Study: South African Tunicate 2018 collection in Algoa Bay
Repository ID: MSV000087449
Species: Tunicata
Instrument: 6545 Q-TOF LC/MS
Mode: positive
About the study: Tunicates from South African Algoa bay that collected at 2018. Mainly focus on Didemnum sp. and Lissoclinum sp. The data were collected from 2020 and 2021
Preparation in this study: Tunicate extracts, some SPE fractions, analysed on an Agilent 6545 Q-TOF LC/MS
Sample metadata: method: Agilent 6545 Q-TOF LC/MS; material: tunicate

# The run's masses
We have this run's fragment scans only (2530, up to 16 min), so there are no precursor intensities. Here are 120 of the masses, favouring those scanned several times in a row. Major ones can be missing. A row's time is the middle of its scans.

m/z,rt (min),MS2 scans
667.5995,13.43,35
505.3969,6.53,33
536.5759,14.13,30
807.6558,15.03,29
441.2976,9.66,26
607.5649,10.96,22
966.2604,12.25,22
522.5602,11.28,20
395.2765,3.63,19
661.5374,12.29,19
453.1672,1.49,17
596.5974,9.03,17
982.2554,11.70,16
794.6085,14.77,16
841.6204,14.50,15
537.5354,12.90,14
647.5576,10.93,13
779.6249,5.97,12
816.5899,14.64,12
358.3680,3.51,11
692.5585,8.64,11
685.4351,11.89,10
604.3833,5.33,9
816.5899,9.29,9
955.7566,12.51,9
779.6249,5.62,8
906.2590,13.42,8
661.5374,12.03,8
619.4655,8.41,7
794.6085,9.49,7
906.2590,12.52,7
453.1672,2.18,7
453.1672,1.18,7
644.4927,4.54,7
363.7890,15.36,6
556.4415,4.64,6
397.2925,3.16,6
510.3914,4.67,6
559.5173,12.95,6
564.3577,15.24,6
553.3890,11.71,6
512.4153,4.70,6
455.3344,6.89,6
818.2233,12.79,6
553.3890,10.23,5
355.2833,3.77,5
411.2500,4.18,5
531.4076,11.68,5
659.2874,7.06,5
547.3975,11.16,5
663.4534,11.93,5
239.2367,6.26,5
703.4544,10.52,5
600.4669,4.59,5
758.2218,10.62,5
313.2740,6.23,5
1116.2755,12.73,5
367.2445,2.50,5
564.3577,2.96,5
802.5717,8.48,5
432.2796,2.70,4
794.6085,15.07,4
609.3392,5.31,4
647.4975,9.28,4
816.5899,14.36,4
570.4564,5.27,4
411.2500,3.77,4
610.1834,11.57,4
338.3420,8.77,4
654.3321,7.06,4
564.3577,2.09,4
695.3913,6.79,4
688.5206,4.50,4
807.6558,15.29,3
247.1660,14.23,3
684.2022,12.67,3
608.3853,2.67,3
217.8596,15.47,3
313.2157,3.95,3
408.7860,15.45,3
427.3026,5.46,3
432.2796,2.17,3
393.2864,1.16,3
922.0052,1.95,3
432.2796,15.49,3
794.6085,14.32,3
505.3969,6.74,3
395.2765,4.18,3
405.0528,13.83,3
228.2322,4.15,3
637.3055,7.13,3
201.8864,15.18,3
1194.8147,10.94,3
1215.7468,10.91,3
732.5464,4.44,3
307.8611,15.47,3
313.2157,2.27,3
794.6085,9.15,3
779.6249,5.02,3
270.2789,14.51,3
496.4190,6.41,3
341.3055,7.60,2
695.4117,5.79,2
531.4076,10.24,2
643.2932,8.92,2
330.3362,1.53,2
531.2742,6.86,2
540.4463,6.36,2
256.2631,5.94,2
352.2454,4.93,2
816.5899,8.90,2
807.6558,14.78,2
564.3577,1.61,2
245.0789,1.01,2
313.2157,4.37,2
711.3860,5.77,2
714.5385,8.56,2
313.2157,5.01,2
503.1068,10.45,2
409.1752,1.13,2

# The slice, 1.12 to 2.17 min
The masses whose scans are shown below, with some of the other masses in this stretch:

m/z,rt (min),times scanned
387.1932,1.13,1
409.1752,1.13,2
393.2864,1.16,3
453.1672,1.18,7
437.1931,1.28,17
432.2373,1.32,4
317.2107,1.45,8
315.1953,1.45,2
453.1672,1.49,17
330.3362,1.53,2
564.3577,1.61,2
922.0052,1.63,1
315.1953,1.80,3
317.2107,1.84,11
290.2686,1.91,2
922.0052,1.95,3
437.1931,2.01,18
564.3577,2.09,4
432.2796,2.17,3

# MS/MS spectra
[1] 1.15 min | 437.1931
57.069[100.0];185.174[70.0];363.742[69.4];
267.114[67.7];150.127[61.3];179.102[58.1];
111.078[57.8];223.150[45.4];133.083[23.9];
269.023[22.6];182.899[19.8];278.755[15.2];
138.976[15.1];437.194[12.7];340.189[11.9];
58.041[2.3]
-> Tentative composition C24H30NaO6+. A better scan would help confirm this. Much of the strong signal is not assigned to this ion.

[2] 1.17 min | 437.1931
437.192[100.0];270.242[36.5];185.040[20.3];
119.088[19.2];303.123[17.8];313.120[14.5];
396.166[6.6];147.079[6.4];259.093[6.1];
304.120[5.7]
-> Tentative composition C24H30NaO6+. A better scan would help confirm this.

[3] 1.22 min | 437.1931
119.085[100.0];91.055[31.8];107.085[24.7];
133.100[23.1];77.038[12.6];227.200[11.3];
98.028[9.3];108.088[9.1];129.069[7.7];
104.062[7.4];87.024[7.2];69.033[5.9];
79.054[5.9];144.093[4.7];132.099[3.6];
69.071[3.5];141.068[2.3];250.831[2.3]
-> Tentative composition C24H30NaO6+. A better scan would help confirm this.
Peak assignments: 69.033: C4H5O+; 77.038: C6H5+; 79.054: C6H7+; 91.055: C7H7+; 107.085: C8H11+; 119.085: C9H11+; 129.069: C10H9+

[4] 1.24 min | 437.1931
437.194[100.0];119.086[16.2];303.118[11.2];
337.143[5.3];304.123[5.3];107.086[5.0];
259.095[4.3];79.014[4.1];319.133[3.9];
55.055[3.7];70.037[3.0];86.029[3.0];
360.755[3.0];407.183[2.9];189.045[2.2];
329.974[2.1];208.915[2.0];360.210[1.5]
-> Tentative composition C24H30NaO6+. A better scan would help confirm this.
Peak assignments: 55.055: C4H7+; 107.086: C8H11+; 119.086: C9H11+; 319.133: C21H19O3+; 337.143: C21H21O4+; 407.183: C23H28NaO5+ (CH2O lost); 437.194: C24H30NaO6+ (precursor)

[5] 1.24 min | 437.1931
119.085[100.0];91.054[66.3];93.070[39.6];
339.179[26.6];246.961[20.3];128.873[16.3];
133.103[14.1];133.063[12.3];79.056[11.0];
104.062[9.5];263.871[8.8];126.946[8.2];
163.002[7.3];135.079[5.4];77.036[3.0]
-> Tentative composition C24H30NaO6+. A better scan would help confirm this.
Peak assignments: 91.054: C7H7+; 93.070: C7H9+; 119.085: C9H11+; 133.063: C7H10NaO+; 135.079: C7H12NaO+

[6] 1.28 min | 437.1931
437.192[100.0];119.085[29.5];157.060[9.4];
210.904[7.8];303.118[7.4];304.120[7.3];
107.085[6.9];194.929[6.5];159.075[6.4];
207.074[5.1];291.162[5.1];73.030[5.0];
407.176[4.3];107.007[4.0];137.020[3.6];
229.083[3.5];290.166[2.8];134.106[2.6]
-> Tentative composition C24H30NaO6+. A better scan would help confirm this.

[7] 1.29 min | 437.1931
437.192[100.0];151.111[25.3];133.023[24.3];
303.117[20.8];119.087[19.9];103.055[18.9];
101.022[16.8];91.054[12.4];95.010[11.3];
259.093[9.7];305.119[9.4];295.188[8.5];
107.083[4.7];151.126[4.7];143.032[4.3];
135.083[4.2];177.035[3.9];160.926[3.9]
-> Tentative composition C24H30NaO6+. A better scan would help confirm this.

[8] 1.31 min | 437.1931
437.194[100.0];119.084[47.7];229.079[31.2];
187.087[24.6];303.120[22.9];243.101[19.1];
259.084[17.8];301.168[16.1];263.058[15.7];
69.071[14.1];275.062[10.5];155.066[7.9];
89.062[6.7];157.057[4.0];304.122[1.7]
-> Tentative composition C24H30NaO6+. A better scan would help confirm this.

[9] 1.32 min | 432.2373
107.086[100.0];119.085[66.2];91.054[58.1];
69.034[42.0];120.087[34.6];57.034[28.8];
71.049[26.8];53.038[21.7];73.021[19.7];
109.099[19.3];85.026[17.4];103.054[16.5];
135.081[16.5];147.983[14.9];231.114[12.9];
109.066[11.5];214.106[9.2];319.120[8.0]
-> Tentative composition C24H34NO6+.
Peak assignments: 53.038: C4H5+; 57.034: C3H5O+; 69.034: C4H5O+; 71.049: C4H7O+; 91.054: C7H7+; 103.054: C8H7+; 107.086: C8H11+; 119.085: C9H11+; 135.081: C9H11O+

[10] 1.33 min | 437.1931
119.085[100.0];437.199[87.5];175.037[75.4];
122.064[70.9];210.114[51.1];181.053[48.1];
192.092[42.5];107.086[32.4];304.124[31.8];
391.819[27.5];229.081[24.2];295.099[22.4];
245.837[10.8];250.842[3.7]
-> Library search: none. Formula: undetermined. By mass alone: 119.085 C9H11+, 107.086 C8H11+.

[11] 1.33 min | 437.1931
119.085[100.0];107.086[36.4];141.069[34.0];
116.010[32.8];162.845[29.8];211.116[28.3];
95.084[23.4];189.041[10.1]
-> Tentative composition C24H30NaO6+. A better scan would help confirm this.
Ranked candidates for C24H30O6 [M+Na]+: Dimethyldibenzylidene sorbitol, Cc1ccc(C2OC3COC(c4ccc(C)c(C)c4)OC3C(C(O)CO)O2)cc1C 0.20; CCc1ccc(C2OC3COC(c4ccc(CC)cc4)OC3C(C(O)CO)O2)cc1 0.09; none of these 0.71
Peak assignments: 107.086: C8H11+; 119.085: C9H11+; 211.116: C8H19O6+

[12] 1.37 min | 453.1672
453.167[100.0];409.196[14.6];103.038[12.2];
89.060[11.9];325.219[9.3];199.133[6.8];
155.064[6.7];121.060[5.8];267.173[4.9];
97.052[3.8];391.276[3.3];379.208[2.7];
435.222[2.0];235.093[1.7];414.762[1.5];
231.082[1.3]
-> Tentative composition C24H30KO6+. A better scan would help confirm this.

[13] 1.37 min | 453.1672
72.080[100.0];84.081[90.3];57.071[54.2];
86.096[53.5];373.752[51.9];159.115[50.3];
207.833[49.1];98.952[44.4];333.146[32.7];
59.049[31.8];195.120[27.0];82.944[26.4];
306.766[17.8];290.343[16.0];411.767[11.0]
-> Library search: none. Formula: undetermined. By mass alone: 86.096 C5H12N+, 84.081 C5H10N+, 72.080 C4H10N+, 59.049 C3H7O+, 57.071 C4H9+. Possible markers: 86.096 (leucine or isoleucine immonium), 84.081 (lysine or pipecolate immonium).

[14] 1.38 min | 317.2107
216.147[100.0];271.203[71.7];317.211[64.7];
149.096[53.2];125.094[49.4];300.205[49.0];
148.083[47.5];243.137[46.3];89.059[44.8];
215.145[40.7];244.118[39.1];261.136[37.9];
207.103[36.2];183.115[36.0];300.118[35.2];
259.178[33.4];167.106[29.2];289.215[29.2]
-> Ion C20H29O3+, likely [M+H]+ of C20H28O3; structure open.

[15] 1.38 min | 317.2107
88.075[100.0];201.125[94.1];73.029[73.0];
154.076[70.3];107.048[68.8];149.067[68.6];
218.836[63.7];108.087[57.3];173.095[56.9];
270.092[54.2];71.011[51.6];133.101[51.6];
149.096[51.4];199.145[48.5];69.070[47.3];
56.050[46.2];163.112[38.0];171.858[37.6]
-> Tentative composition C20H29O3+. Much of the strong signal is not assigned to this ion.

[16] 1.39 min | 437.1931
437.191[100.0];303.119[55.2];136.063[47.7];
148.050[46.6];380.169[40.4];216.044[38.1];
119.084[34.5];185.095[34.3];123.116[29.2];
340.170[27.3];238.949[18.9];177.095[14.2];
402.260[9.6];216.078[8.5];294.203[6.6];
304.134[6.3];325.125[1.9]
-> Tentative composition C24H30NaO6+. A better scan would help confirm this.

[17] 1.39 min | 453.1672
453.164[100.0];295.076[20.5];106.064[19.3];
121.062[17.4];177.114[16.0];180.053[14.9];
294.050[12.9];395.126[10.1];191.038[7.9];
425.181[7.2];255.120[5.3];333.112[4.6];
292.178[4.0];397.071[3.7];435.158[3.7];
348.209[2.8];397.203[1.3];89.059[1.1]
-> Tentative composition C24H30KO6+. A better scan would help confirm this.

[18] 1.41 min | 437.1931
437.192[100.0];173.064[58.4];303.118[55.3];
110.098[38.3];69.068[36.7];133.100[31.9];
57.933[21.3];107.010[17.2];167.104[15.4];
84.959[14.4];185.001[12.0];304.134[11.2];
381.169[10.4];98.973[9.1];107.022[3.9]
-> Tentative composition C24H30NaO6+. A better scan would help confirm this.

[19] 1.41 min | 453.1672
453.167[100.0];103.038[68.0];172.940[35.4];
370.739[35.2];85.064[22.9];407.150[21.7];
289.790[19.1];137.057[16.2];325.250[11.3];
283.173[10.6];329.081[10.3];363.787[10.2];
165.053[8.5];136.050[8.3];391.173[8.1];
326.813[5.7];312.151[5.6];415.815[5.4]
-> Tentative composition C24H30KO6+. A better scan would help confirm this.

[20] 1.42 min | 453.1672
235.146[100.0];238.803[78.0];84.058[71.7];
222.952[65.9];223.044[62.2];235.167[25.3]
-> Tentative composition C24H30KO6+. A better scan would help confirm this. Much of the strong signal is not assigned to this ion.

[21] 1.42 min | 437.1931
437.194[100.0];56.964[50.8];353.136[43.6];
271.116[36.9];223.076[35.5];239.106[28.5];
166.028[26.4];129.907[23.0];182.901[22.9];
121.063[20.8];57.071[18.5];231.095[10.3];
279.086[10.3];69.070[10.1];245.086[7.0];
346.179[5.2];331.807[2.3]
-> Tentative composition C24H30NaO6+. A better scan would help confirm this.
Peak assignments: 69.070: C5H9+; 121.063: C6H10NaO+; 223.076: C15H11O2+; 239.106: C16H15O2+; 271.116: C11H20NaO6+; 279.086: C14H15O6+; 346.179: C20H26O5+•; 437.194: C24H30NaO6+ (precursor)

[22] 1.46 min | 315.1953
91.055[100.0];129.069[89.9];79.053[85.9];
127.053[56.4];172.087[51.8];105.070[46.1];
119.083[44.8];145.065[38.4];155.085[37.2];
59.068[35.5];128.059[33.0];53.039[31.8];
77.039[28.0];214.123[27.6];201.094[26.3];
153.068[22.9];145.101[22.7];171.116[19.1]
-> Ion formula C20H27O3+; adduct and structure open.
Peak assignments: 53.039: C4H5+; 77.039: C6H5+; 79.053: C6H7+; 91.055: C7H7+; 105.070: C8H9+; 129.069: C10H9+; 145.065: C10H9O+; 145.101: C11H13+; 155.085: C12H11+; 171.116: C13H15+

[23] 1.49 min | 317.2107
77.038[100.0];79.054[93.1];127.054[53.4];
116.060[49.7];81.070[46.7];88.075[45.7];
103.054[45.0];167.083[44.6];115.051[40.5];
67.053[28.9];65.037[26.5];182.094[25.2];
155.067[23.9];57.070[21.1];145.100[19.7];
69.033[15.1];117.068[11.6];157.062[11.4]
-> Ion formula C20H29O3+; adduct and structure open.
Peak assignments: 57.070: C4H9+; 69.033: C4H5O+; 77.038: C6H5+; 79.054: C6H7+; 81.070: C6H9+; 103.054: C8H7+; 127.054: C10H7+; 145.100: C11H13+; 182.094: C10H14O3+•

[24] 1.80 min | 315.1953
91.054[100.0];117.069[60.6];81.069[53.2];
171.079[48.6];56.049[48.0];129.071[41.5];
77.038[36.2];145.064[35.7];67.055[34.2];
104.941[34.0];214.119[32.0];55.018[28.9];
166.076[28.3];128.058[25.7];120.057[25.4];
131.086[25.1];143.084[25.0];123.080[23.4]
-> Ion formula C20H27O3+; adduct and structure open.
Peak assignments: 55.018: C3H3O+; 67.055: C5H7+; 77.038: C6H5+; 81.069: C6H9+; 91.054: C7H7+; 117.069: C9H9+; 120.057: C8H8O+•; 123.080: C8H11O+; 129.071: C10H9+; 131.086: C10H11+; 145.064: C10H9O+; 171.079: C12H11O+

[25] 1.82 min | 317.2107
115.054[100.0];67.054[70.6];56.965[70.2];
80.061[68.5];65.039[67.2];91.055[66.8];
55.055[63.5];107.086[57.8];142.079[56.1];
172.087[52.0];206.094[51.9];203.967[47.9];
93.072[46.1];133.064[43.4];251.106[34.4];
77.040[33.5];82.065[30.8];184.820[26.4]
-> Ion formula C20H29O3+; adduct and structure open.
Ranked candidates: PGI2, CCCCCC(O)C=CC1C(O)CC2OC(=CCCCC(=O)O)CC21 as [M+H-2H2O]+ 0.17; Prostaglandin H2, CCCCCC(O)C=CC1C2CC(OO2)C1CC=CCCCC(=O)O as [M+H-2H2O]+ 0.05; 15-deoxy-PGJ2, CCCCCC=CC=C1C(=O)C=CC1CC=CCCCC(=O)O as [M+H]+ 0.05; none of these 0.73
Peak assignments: 55.055: C4H7+; 65.039: C5H5+; 67.054: C5H7+; 91.055: C7H7+; 107.086: C8H11+; 115.054: C9H7+; 133.064: C9H9O+; 142.079: C11H10+•; 206.094: C12H14O3+•

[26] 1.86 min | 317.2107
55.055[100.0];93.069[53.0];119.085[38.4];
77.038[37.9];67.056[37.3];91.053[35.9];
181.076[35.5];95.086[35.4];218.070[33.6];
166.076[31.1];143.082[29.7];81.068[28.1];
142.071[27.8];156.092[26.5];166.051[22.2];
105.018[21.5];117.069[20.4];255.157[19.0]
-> Ion formula C20H29O3+; adduct and structure open.
Peak assignments: 55.055: C4H7+; 77.038: C6H5+; 91.053: C7H7+; 93.069: C7H9+; 95.086: C7H11+; 117.069: C9H9+; 119.085: C9H11+; 156.092: C12H12+•

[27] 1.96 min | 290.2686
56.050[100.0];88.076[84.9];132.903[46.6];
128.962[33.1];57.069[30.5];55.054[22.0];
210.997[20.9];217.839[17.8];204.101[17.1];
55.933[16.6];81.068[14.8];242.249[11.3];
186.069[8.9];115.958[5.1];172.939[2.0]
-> Ion formula C16H36NO3+; adduct and structure open.
Peak assignments: 55.054: C4H7+; 56.050: C3H6N+; 57.069: C4H9+; 88.076: C4H10NO+; 242.249: C15H32NO+ (CH4O2 lost)

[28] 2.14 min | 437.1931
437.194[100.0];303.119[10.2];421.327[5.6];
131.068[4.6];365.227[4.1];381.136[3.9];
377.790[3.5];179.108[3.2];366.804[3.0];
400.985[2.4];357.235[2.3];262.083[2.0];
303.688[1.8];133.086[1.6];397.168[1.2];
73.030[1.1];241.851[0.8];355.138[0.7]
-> Ion formula C24H30NaO6+; adduct and structure open. A better scan would help confirm this.

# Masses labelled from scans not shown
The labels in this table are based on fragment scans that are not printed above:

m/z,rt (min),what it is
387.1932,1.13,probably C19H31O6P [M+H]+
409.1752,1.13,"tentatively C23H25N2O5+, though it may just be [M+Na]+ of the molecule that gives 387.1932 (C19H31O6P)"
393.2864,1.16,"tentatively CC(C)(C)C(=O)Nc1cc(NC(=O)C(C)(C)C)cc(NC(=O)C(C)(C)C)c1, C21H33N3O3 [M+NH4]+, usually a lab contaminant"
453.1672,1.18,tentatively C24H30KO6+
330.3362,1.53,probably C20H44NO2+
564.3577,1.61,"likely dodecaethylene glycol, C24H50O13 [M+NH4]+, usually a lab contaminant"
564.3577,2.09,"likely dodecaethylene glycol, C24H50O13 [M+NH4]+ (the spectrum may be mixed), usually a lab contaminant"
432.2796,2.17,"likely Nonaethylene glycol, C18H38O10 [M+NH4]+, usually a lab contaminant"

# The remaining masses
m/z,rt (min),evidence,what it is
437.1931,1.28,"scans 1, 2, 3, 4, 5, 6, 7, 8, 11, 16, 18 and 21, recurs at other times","tentatively C24H30NaO6+ (the spectrum may be mixed) (perhaps background, or a peak's tail)"
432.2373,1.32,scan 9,tentatively C24H34NO6+
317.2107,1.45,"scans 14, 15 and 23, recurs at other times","probably C20H28O3 [M+H]+ (perhaps background, or a peak's tail)"
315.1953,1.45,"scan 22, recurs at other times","C20H27O3+ (perhaps background, or a peak's tail)"
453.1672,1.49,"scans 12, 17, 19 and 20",tentatively C24H30KO6+
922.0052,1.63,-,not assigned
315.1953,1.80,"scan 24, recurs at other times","C20H27O3+ (perhaps background, or a peak's tail)"
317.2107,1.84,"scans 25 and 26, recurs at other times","C20H29O3+ (perhaps background, or a peak's tail)"
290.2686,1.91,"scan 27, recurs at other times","C16H36NO3+ (perhaps background, or a peak's tail)"
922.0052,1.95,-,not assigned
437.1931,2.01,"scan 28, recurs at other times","probably C24H30NaO6+ (perhaps background, or a peak's tail)"